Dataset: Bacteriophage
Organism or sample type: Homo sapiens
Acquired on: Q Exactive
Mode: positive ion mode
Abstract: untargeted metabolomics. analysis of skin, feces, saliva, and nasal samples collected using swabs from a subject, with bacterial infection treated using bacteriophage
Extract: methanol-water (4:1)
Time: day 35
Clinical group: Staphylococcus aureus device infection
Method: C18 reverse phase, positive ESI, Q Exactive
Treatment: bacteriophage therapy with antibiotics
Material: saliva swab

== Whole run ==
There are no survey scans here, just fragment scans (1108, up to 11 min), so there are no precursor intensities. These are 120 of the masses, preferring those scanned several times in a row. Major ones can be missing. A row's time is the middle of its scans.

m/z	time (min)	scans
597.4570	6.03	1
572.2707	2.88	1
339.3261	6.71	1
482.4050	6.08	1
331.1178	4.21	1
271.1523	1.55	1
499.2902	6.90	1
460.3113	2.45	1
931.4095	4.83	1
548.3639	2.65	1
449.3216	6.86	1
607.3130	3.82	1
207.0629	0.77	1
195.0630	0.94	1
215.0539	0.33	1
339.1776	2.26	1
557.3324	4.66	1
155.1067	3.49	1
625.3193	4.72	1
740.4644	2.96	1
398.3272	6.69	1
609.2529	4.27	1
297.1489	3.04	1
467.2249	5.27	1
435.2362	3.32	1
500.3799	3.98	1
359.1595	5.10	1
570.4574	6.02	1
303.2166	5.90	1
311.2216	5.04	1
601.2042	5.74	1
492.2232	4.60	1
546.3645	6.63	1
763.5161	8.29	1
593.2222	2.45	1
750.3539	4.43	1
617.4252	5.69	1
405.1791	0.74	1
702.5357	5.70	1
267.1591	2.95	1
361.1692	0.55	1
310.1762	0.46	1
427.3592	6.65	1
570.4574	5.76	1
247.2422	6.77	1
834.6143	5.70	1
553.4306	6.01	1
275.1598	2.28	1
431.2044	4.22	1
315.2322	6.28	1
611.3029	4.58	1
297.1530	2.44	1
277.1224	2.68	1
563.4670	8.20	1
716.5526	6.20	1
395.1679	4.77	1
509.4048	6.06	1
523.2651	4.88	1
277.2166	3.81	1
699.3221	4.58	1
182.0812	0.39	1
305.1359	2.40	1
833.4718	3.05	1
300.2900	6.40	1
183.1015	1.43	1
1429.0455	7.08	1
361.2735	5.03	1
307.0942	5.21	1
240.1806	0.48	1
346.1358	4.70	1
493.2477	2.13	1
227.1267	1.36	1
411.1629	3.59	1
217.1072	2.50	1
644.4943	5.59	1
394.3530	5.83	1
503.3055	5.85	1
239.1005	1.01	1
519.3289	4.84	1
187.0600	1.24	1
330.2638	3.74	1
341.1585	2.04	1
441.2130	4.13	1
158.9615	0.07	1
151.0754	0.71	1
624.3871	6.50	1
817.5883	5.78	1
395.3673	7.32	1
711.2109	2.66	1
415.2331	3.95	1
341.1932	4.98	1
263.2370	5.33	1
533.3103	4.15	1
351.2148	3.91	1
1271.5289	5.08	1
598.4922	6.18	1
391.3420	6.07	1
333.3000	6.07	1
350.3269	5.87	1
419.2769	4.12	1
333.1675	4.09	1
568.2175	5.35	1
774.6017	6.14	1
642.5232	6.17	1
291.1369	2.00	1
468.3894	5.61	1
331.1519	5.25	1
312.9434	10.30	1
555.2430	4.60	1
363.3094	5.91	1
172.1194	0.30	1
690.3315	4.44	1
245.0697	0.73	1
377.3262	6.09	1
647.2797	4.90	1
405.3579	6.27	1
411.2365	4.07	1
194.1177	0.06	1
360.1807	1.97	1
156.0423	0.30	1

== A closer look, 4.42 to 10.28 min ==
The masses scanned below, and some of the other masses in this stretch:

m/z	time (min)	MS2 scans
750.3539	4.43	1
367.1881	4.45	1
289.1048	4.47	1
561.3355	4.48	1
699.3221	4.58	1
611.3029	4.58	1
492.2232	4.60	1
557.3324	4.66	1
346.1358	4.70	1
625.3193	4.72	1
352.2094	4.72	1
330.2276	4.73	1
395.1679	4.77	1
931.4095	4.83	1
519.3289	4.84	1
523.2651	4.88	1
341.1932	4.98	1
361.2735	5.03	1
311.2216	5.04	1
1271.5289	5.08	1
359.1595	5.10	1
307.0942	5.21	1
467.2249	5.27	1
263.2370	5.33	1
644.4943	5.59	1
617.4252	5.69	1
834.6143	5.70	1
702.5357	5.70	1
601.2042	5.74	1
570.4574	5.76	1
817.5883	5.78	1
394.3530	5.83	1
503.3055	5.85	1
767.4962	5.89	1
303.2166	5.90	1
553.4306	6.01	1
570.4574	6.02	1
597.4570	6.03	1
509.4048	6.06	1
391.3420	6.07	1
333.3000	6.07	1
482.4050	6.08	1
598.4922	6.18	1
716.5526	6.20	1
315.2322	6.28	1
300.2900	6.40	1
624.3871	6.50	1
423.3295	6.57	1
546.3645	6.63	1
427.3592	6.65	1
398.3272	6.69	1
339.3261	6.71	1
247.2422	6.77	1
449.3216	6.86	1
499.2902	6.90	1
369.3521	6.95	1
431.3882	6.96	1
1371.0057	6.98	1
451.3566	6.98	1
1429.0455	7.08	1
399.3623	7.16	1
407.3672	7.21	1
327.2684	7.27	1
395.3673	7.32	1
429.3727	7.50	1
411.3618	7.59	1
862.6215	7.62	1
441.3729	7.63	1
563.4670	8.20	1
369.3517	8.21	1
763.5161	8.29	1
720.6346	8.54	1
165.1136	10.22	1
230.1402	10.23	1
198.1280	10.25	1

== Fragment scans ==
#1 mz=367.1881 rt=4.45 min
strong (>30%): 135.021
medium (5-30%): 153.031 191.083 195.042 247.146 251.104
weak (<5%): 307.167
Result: Best ion formula, uncertain: C18H32KO5+. This ion alone may not settle the call. (p = 0.77).
Annotated peaks:
  135.021 = C6H8KO+
  153.031 = C6H10KO2+
  191.083 = C10H16KO+
  195.042 = C8H12KO3+
  247.146 = C14H24KO+
  251.104 = C12H20KO3+
  307.167 = C16H28KO3+

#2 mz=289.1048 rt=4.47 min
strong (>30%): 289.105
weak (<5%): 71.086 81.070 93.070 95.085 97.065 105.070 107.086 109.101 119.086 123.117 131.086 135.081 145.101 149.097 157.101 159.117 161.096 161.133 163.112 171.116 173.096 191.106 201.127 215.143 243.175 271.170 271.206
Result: C14H18NaO5+; most likely C14H18O5 as [M+Na]+. No structure assigned. (p = 0.86).
Annotated peaks:
  71.086 = C5H11+
  81.070 = C6H9+
  93.070 = C7H9+
  95.085 = C7H11+
  97.065 = C6H9O+
  105.070 = C8H9+
  107.086 = C8H11+
  109.101 = C8H13+
  119.086 = C9H11+
  123.117 = C9H15+
  131.086 = C10H11+
  135.081 = C9H11O+
  145.101 = C11H13+
  149.097 = C10H13O+
  157.101 = C12H13+
  159.117 = C12H15+
  161.096 = C11H13O+
  161.133 = C12H17+
  163.112 = C11H15O+
  171.116 = C13H15+
  173.096 = C12H13O+
  191.106 = C12H15O2+
  289.105 = precursor

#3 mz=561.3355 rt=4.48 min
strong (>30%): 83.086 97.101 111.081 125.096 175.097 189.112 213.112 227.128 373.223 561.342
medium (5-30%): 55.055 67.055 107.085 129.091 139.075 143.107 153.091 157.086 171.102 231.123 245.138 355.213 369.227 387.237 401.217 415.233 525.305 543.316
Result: Low-mass fragments fit 171.102 C9H15O3+, 157.086 C8H13O3+, 143.107 C8H15O2+, 129.091 C7H13O2+, 125.096 C8H13O+, 111.081 C7H11O+, 107.085 C8H11+, 97.101 C7H13+, 83.086 C6H11+, 67.055 C5H7+, 55.055 C4H7+. No formula scored well. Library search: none.

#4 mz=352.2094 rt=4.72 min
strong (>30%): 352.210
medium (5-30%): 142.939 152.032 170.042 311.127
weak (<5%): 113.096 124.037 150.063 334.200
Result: Best ion formula, uncertain: C17H31NNaO5+. (p = 0.83). Likely class: Carboxylic acids and derivatives.
Annotated peaks:
  113.096 = C7H13O+
  124.037 = C4H7NNaO2+
  152.032 = C5H7NNaO3+
  170.042 = C5H9NNaO4+
  334.200 = C17H29NNaO4+
  352.210 = precursor

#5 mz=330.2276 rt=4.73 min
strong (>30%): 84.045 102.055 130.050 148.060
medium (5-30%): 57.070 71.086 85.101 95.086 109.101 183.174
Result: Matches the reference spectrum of glutamate dodecanoic acid. Formula C17H31NO5, ion [M+H]+, structure CCCCCCCCCCCC(=O)NC(CCC(=O)O)C(=O)O. The spectrum does not place double bonds or branches.
Annotated peaks:
  57.070 = C4H9+
  71.086 = C5H11+
  84.045 = C4H6NO+
  85.101 = C6H13+
  95.086 = C7H11+
  102.055 = C4H8NO2+
  109.101 = C8H13+
  130.050 = C5H8NO3+
  148.060 = C5H10NO4+
  183.174 = C12H23O+

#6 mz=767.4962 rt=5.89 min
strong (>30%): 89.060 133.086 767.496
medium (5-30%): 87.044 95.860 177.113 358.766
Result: Low-mass fragments fit 133.086 C6H13O3+, 89.060 C4H9O2+, 87.044 C4H7O2+. Commonly read as 133.086 (polyethylene glycol unit), 89.060 (polyethylene glycol unit), though other structures fit. No formula scored well. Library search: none.

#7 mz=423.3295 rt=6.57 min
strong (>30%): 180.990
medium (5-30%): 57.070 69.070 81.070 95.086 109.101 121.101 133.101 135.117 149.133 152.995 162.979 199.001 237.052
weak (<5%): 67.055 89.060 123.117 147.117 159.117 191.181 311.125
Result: Low-mass fragments fit 149.133 C11H17+, 135.117 C10H15+, 133.101 C10H13+, 121.101 C9H13+, 109.101 C8H13+, 95.086 C7H11+, 81.070 C6H9+, 69.070 C5H9+, 57.070 C4H9+. No formula scored well. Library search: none.

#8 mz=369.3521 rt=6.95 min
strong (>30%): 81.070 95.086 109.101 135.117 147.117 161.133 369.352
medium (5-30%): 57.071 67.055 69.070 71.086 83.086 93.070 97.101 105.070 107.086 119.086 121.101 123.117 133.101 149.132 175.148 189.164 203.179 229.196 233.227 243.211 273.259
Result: Composition C27H45+; not identified further. (p = 1.00). Likely class: Steroids and steroid derivatives.
Annotated peaks:
  57.071 = C4H9+
  67.055 = C5H7+
  69.070 = C5H9+
  71.086 = C5H11+
  81.070 = C6H9+
  83.086 = C6H11+
  93.070 = C7H9+
  95.086 = C7H11+
  97.101 = C7H13+
  105.070 = C8H9+
  107.086 = C8H11+
  109.101 = C8H13+
  119.086 = C9H11+
  121.101 = C9H13+
  123.117 = C9H15+
  133.101 = C10H13+
  135.117 = C10H15+
  147.117 = C11H15+
  149.132 = C11H17+
  161.133 = C12H17+
  175.148 = C13H19+
  189.164 = C14H21+
  203.179 = C15H23+
  233.227 = C17H29+
  243.211 = C18H27+
  273.259 = C20H33+
  369.352 = precursor

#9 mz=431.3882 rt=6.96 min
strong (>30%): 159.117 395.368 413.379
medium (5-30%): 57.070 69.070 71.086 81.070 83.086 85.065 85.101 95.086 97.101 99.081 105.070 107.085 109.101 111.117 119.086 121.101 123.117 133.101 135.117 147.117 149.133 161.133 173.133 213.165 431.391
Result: C29H51O2+; most likely C29H50O2 as [M+H]+. No structure assigned. (p = 0.95). Likely class: Steroids and steroid derivatives.
Annotated peaks:
  57.070 = C4H9+
  69.070 = C5H9+
  71.086 = C5H11+
  81.070 = C6H9+
  83.086 = C6H11+
  85.065 = C5H9O+
  85.101 = C6H13+
  95.086 = C7H11+
  97.101 = C7H13+
  99.081 = C6H11O+
  105.070 = C8H9+
  107.085 = C8H11+
  109.101 = C8H13+
  111.117 = C8H15+
  119.086 = C9H11+
  121.101 = C9H13+
  123.117 = C9H15+
  133.101 = C10H13+
  135.117 = C10H15+
  147.117 = C11H15+
  149.133 = C11H17+
  159.117 = C12H15+
  161.133 = C12H17+
  173.133 = C13H17+
  213.165 = C16H21+
  395.368 = C29H47+
  413.379 = C29H49O+
  431.391 = precursor
Structure candidates for C29H50O2 [M+H]+, most likely first:
  Stigmast-4-ene-3,6-diol, CCC(CCC(C)C1CCC2C3CC(O)C4=CC(O)CCC4(C)C3CCC12C)C(C)C (0.19)
  CCC(CCC(C)C1CCC2C3CC4OC45CC(O)CCC5(C)C3CCC12C)C(C)C (0.04)
  24-Ethylcholest-14-ene-3,16-diol, CCC(CCC(C)C1C(O)C=C2C3CCC4CC(O)CCC4(C)C3CCC21C)C(C)C (0.04)
  other (0.73)

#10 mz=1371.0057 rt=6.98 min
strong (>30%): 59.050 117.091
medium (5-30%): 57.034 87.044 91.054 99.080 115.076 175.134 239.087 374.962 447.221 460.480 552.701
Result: Low-mass fragments fit 117.091 C6H13O2+, 115.076 C6H11O2+, 99.080 C6H11O+, 91.054 C7H7+, 87.044 C4H7O2+, 59.050 C3H7O+, 57.034 C3H5O+. No formula scored well. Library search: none.

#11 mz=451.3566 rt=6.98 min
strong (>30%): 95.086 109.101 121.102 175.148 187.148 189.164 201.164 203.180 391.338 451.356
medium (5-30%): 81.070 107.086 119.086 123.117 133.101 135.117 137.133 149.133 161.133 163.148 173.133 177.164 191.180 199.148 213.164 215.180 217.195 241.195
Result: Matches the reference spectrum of methyl betulonate. Formula C31H48O3, ion [M+H-H2O]+, structure C=C(C)C1CCC2(C(=O)OC)CCC3(C)C(CCC4C5(C)CCC(=O)C(C)(C)C5CCC43C)C12. Class: Prenol lipids.
Annotated peaks:
  81.070 = C6H9+
  95.086 = C7H11+
  107.086 = C8H11+
  109.101 = C8H13+
  119.086 = C9H11+
  121.102 = C9H13+
  123.117 = C9H15+
  133.101 = C10H13+
  135.117 = C10H15+
  137.133 = C10H17+
  149.133 = C11H17+
  161.133 = C12H17+
  163.148 = C12H19+
  173.133 = C13H17+
  175.148 = C13H19+
  177.164 = C13H21+
  187.148 = C14H19+
  189.164 = C14H21+
  191.180 = C14H23+
  199.148 = C15H19+
  201.164 = C15H21+
  203.180 = C15H23+
  213.164 = C16H21+
  215.180 = C16H23+
  217.195 = C16H25+
  241.195 = C18H25+
  391.338 = C29H43+
  451.356 = precursor

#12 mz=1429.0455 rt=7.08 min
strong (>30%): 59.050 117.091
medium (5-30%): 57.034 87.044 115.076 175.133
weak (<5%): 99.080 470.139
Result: Best ion formula, uncertain: C72H150NO25+. (p = 0.66).
Annotated peaks:
  57.034 = C3H5O+
  59.050 = C3H7O+
  87.044 = C4H7O2+
  99.080 = C6H11O+
  115.076 = C6H11O2+
  117.091 = C6H13O2+
  175.133 = C9H19O3+
Structure candidates for C72H146O25 [M+NH4]+, most likely first:
  CC(O)COC(C)COC(C)COC(C)COC(C)COC(C)COC(C)COC(C)COC(C)COC(C)COC(C)COC(C)COC(C)COC(C)COC(C)COC(C)COC(C)COC(C)COC(C)COC(C)COC(C)COC(C)COC(C)COC(C)CO (0.44)
  other (0.56)

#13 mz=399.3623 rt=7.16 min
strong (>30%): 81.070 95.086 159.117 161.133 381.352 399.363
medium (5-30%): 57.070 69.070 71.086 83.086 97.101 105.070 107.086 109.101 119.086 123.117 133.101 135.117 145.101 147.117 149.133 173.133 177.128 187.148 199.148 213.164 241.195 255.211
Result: Composition C28H47O+; not identified further. (p = 1.00). Likely class: Steroids and steroid derivatives.
Annotated peaks:
  57.070 = C4H9+
  69.070 = C5H9+
  71.086 = C5H11+
  81.070 = C6H9+
  83.086 = C6H11+
  95.086 = C7H11+
  97.101 = C7H13+
  105.070 = C8H9+
  107.086 = C8H11+
  109.101 = C8H13+
  119.086 = C9H11+
  123.117 = C9H15+
  133.101 = C10H13+
  135.117 = C10H15+
  145.101 = C11H13+
  147.117 = C11H15+
  149.133 = C11H17+
  159.117 = C12H15+
  161.133 = C12H17+
  173.133 = C13H17+
  177.128 = C12H17O+
  187.148 = C14H19+
  199.148 = C15H19+
  213.164 = C16H21+
  241.195 = C18H25+
  255.211 = C19H27+
  381.352 = C28H45+
  399.363 = precursor
Structure candidates, most likely first:
  ergosta-5,7-dien-3betabeta-ol, CC(C)C(C)CCC(C)C1CCC2C3=CC=C4CC(O)CCC4(C)C3CCC21C as [M+H]+ (0.09)
  CC(C)C(C)CCC(C)C1CCC2C3C(O)C(O)C4CC(O)CCC4(C)C3CCC12C as [M+H-2H2O]+ (in silico) (0.03)
  other (0.88)

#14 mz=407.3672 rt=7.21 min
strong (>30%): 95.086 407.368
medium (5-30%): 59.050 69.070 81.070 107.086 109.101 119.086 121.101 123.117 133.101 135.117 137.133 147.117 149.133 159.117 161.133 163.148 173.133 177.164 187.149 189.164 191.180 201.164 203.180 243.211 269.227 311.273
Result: Composition C30H47+; not identified further. (p = 0.97).
Annotated peaks:
  69.070 = C5H9+
  81.070 = C6H9+
  95.086 = C7H11+
  107.086 = C8H11+
  109.101 = C8H13+
  119.086 = C9H11+
  121.101 = C9H13+
  123.117 = C9H15+
  133.101 = C10H13+
  135.117 = C10H15+
  137.133 = C10H17+
  147.117 = C11H15+
  149.133 = C11H17+
  159.117 = C12H15+
  161.133 = C12H17+
  163.148 = C12H19+
  173.133 = C13H17+
  177.164 = C13H21+
  187.149 = C14H19+
  189.164 = C14H21+
  191.180 = C14H23+
  201.164 = C15H21+
  203.180 = C15H23+
  243.211 = C18H27+
  269.227 = C20H29+
  311.273 = C23H35+
  407.368 = precursor

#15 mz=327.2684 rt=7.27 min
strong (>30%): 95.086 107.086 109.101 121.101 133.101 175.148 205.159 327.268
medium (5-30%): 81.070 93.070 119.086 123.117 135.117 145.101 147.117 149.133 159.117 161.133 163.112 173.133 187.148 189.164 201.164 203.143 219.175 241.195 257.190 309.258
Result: Composition C23H35O+; not identified further. (p = 0.99).
Annotated peaks:
  81.070 = C6H9+
  93.070 = C7H9+
  95.086 = C7H11+
  107.086 = C8H11+
  109.101 = C8H13+
  119.086 = C9H11+
  121.101 = C9H13+
  123.117 = C9H15+
  133.101 = C10H13+
  135.117 = C10H15+
  145.101 = C11H13+
  147.117 = C11H15+
  149.133 = C11H17+
  159.117 = C12H15+
  161.133 = C12H17+
  163.112 = C11H15O+
  173.133 = C13H17+
  175.148 = C13H19+
  187.148 = C14H19+
  189.164 = C14H21+
  201.164 = C15H21+
  203.143 = C14H19O+
  205.159 = C14H21O+
  219.175 = C15H23O+
  241.195 = C18H25+
  257.190 = C18H25O+
  309.258 = C23H33+
  327.268 = precursor

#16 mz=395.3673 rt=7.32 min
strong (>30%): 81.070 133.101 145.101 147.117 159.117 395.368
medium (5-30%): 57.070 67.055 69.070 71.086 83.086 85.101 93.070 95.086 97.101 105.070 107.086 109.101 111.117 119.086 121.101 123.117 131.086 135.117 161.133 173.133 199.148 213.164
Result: Composition C29H47+; not identified further. (p = 0.99).
Annotated peaks:
  57.070 = C4H9+
  67.055 = C5H7+
  69.070 = C5H9+
  71.086 = C5H11+
  81.070 = C6H9+
  83.086 = C6H11+
  85.101 = C6H13+
  93.070 = C7H9+
  95.086 = C7H11+
  97.101 = C7H13+
  105.070 = C8H9+
  107.086 = C8H11+
  109.101 = C8H13+
  111.117 = C8H15+
  119.086 = C9H11+
  121.101 = C9H13+
  123.117 = C9H15+
  131.086 = C10H11+
  133.101 = C10H13+
  135.117 = C10H15+
  145.101 = C11H13+
  147.117 = C11H15+
  159.117 = C12H15+
  161.133 = C12H17+
  173.133 = C13H17+
  199.148 = C15H19+
  213.164 = C16H21+
  395.368 = precursor

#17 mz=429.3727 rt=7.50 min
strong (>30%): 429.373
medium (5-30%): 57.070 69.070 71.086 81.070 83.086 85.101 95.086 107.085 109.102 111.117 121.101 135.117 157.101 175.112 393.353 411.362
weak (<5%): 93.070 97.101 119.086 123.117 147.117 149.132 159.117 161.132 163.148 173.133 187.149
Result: C29H49O2+; most likely C29H48O2 as [M+H]+. No structure assigned. (p = 0.84). Likely class: Steroids and steroid derivatives.
Annotated peaks:
  57.070 = C4H9+
  69.070 = C5H9+
  71.086 = C5H11+
  81.070 = C6H9+
  83.086 = C6H11+
  85.101 = C6H13+
  93.070 = C7H9+
  95.086 = C7H11+
  97.101 = C7H13+
  107.085 = C8H11+
  109.102 = C8H13+
  111.117 = C8H15+
  119.086 = C9H11+
  121.101 = C9H13+
  123.117 = C9H15+
  135.117 = C10H15+
  147.117 = C11H15+
  149.132 = C11H17+
  157.101 = C12H13+
  159.117 = C12H15+
  161.132 = C12H17+
  163.148 = C12H19+
  173.133 = C13H17+
  175.112 = C12H15O+
  187.149 = C14H19+
  393.353 = C29H45+
  411.362 = C29H47O+
  429.373 = precursor
Structure candidates for C29H48O2 [M+H]+, most likely first:
  CCC(CCC(C)C1CCC2C3C(=O)C=C4CC(O)CCC4(C)C3CCC12C)C(C)C (0.18)
  6alpha-hydroxystigmast-4-en-3-one, CCC(CCC(C)C1CCC2C3CC(O)C4=CC(=O)CCC4(C)C3CCC12C)C(C)C (0.10)
  CCC(CCC(C)C1CCC2C3C(C=O)=C4CC(O)CCC4(C)C3CCC12C)C(C)C (0.05)
  other (0.67)

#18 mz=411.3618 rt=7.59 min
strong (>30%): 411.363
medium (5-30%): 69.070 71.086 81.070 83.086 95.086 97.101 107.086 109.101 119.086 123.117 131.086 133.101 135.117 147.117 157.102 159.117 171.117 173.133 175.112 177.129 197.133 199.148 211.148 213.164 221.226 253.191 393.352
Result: Composition C29H47O+; not identified further. (p = 1.00). Likely class: Steroids and steroid derivatives.
Annotated peaks:
  69.070 = C5H9+
  71.086 = C5H11+
  81.070 = C6H9+
  83.086 = C6H11+
  95.086 = C7H11+
  97.101 = C7H13+
  107.086 = C8H11+
  109.101 = C8H13+
  119.086 = C9H11+
  123.117 = C9H15+
  131.086 = C10H11+
  133.101 = C10H13+
  135.117 = C10H15+
  147.117 = C11H15+
  157.102 = C12H13+
  159.117 = C12H15+
  171.117 = C13H15+
  173.133 = C13H17+
  175.112 = C12H15O+
  177.129 = C12H17O+
  197.133 = C15H17+
  199.148 = C15H19+
  211.148 = C16H19+
  213.164 = C16H21+
  221.226 = C16H29+
  393.352 = C29H45+
  411.363 = precursor

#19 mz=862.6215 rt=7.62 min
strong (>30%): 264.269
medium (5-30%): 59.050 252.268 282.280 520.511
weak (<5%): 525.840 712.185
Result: Tentatively the lipid Hex2Cer 34:1;O2 (C46H87NO13, [M+H]+). (p = 0.68).
Annotated peaks:
  59.050 = C3H7O+
  252.268 = C17H34N+
  264.269 = C18H34N+

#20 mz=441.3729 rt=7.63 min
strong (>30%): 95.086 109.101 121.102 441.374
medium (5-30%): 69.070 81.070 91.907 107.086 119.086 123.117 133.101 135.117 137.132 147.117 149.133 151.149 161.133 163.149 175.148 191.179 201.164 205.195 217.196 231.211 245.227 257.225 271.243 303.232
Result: Composition C30H49O2+; not identified further. (p = 1.00). Likely class: Prenol lipids.
Annotated peaks:
  69.070 = C5H9+
  81.070 = C6H9+
  95.086 = C7H11+
  107.086 = C8H11+
  109.101 = C8H13+
  119.086 = C9H11+
  121.102 = C9H13+
  123.117 = C9H15+
  133.101 = C10H13+
  135.117 = C10H15+
  137.132 = C10H17+
  147.117 = C11H15+
  149.133 = C11H17+
  151.149 = C11H19+
  161.133 = C12H17+
  163.149 = C12H19+
  175.148 = C13H19+
  191.179 = C14H23+
  201.164 = C15H21+
  205.195 = C15H25+
  217.196 = C16H25+
  231.211 = C17H27+
  245.227 = C18H29+
  271.243 = C20H31+
  303.232 = C20H31O2+
  441.374 = precursor

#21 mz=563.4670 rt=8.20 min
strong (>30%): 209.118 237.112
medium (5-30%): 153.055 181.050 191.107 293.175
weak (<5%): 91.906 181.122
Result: Composition C35H63O5+; not identified further. (p = 0.98).
Annotated peaks:
  153.055 = C8H9O3+
  181.050 = C9H9O4+
  181.122 = C11H17O2+
  191.107 = C12H15O2+
  209.118 = C12H17O3+
  237.112 = C13H17O4+
  293.175 = C17H25O4+

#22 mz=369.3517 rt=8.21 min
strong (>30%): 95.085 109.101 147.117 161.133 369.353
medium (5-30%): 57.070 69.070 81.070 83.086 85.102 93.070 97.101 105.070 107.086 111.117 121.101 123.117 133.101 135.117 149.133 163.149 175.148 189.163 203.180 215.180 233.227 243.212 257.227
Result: Composition C27H45+; not identified further. (p = 1.00). Likely class: Steroids and steroid derivatives.
Annotated peaks:
  57.070 = C4H9+
  69.070 = C5H9+
  81.070 = C6H9+
  83.086 = C6H11+
  85.102 = C6H13+
  93.070 = C7H9+
  95.085 = C7H11+
  97.101 = C7H13+
  105.070 = C8H9+
  107.086 = C8H11+
  109.101 = C8H13+
  111.117 = C8H15+
  121.101 = C9H13+
  123.117 = C9H15+
  133.101 = C10H13+
  135.117 = C10H15+
  147.117 = C11H15+
  149.133 = C11H17+
  161.133 = C12H17+
  163.149 = C12H19+
  175.148 = C13H19+
  189.163 = C14H21+
  203.180 = C15H23+
  215.180 = C16H23+
  233.227 = C17H29+
  243.212 = C18H27+
  257.227 = C19H29+
  369.353 = precursor

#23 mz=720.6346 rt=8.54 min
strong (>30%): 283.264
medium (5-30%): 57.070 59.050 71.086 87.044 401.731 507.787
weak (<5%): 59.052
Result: Formula candidates: C41H86NO8+ 0.90. If C41H86NO8+: fragment formulas: 283.264 C18H35O2+, 87.044 C4H7O2+, 71.086 C5H11+, 59.050 C3H7O+, 57.070 C4H9+. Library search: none.

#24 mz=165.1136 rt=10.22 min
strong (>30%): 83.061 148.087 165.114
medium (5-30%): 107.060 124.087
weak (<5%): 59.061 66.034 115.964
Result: Composition C8H13N4+; not identified further. (p = 1.00).
Annotated peaks:
  59.061 = C2H7N2+
  66.034 = C4H4N+
  83.061 = C4H7N2+
  107.060 = C6H7N2+
  124.087 = C6H10N3+
  148.087 = C8H10N3+
  165.114 = precursor

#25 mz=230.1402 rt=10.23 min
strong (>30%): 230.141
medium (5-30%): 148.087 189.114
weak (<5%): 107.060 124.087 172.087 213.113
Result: Composition C12H16N5+; not identified further. (p = 1.00). Likely class: Diazines.
Annotated peaks:
  107.060 = C6H7N2+
  124.087 = C6H10N3+
  148.087 = C8H10N3+
  172.087 = C10H10N3+
  189.114 = C10H13N4+
  213.113 = C12H13N4+
  230.141 = precursor

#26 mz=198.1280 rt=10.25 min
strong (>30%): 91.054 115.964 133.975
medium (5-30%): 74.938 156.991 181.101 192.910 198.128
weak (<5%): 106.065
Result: Composition C14H16N+; not identified further. Some main peaks are unassigned, so the spectrum may be mixed.

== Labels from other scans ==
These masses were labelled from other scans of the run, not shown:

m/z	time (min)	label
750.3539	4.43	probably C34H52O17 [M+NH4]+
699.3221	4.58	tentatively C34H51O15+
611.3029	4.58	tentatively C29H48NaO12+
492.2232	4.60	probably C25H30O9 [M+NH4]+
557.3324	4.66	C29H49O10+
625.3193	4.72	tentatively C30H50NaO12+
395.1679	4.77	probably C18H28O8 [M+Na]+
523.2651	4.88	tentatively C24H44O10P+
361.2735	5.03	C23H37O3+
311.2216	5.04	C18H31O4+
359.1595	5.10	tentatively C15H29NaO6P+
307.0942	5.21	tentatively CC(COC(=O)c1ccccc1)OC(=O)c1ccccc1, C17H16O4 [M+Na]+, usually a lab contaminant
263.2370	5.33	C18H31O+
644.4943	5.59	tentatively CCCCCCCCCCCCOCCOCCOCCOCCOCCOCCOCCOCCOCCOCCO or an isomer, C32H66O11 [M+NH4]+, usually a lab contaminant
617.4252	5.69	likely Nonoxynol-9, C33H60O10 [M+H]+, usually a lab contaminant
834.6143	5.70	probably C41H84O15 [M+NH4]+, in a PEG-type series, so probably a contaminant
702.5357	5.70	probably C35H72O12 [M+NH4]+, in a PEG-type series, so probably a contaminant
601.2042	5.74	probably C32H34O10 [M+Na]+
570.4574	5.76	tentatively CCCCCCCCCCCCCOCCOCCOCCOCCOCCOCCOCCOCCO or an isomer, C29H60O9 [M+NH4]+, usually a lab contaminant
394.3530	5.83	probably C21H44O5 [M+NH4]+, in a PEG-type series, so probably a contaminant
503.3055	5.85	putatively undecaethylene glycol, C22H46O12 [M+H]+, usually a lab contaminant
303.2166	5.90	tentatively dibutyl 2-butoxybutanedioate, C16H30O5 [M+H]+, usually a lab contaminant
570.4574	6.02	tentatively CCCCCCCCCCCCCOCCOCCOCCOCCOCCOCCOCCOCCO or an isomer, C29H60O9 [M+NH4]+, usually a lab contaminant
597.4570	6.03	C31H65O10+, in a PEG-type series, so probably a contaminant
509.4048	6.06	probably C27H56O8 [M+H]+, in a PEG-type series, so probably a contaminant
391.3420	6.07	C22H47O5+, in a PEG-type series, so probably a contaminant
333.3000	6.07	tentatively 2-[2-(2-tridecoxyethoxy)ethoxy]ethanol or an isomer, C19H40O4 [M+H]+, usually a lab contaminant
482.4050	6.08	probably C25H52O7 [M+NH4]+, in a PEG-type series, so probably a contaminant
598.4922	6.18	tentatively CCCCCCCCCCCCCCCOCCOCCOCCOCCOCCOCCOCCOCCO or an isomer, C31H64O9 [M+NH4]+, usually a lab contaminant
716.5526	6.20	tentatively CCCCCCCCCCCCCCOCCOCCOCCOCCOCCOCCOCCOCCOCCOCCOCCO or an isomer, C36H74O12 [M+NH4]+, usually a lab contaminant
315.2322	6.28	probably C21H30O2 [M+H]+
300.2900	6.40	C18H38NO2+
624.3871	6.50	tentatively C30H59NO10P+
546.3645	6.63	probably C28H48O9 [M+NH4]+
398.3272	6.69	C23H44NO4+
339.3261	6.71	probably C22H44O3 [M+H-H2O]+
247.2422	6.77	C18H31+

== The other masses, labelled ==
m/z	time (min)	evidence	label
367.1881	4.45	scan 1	tentatively C18H32KO5+
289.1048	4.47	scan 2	probably C14H18O5 [M+Na]+
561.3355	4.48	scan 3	unknown
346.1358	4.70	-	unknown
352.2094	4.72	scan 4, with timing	probably [M+Na]+ of the molecule that gives 330.2276 (putatively glutamate dodecanoic acid or an isomer)
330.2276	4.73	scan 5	putatively glutamate dodecanoic acid or an isomer, C17H31NO5 [M+H]+
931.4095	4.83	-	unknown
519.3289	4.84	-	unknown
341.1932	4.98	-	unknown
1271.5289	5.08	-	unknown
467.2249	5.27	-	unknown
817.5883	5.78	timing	probably [M+H]+ of the molecule that gives 834.6143 (C41H84O15), in a PEG-type series, so probably a contaminant
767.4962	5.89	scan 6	unknown
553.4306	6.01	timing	probably [M+H]+ of the molecule that gives 570.4574 (tentatively CCCCCCCCCCCCCOCCOCCOCCOCCOCCOCCOCCOCCO or an isomer), usually a lab contaminant
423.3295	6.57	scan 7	unknown
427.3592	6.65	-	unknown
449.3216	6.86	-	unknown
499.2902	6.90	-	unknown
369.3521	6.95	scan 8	C27H45+
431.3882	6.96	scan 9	probably C29H50O2 [M+H]+
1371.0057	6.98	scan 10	unknown
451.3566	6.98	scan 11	putatively methyl betulonate, C31H48O3 [M+H-H2O]+
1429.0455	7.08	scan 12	tentatively C72H150NO25+
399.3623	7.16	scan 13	C28H47O+
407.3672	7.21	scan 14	C30H47+
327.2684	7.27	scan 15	C23H35O+
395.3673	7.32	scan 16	C29H47+
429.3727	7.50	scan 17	probably C29H48O2 [M+H]+
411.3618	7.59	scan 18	C29H47O+
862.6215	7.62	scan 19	tentatively Hex2Cer 34:1;O2, C46H87NO13 [M+H]+
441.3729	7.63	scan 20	C30H49O2+
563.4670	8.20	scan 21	C35H63O5+
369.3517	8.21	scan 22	C27H45+
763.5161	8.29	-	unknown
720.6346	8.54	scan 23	unknown
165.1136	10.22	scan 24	C8H13N4+
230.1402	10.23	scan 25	C12H16N5+
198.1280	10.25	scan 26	probably C14H16N+ (the spectrum may be mixed)

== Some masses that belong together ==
- At 4.73 min, 2 masses probably come from one molecule, putatively glutamate dodecanoic acid or an isomer (C17H31NO5): 330.2276 [M+H]+ and 352.2094 [M+Na]+.
- At 5.70 min, 2 masses probably come from one molecule, C41H84O15, in a PEG-type series, so probably a contaminant: 834.6143 [M+NH4]+ and 817.5883 [M+H]+.
- At 6.02 min, 2 masses probably come from one molecule, tentatively CCCCCCCCCCCCCOCCOCCOCCOCCOCCOCCOCCOCCO or an isomer (C29H60O9), usually a lab contaminant: 570.4574 [M+NH4]+ and 553.4306 [M+H]+.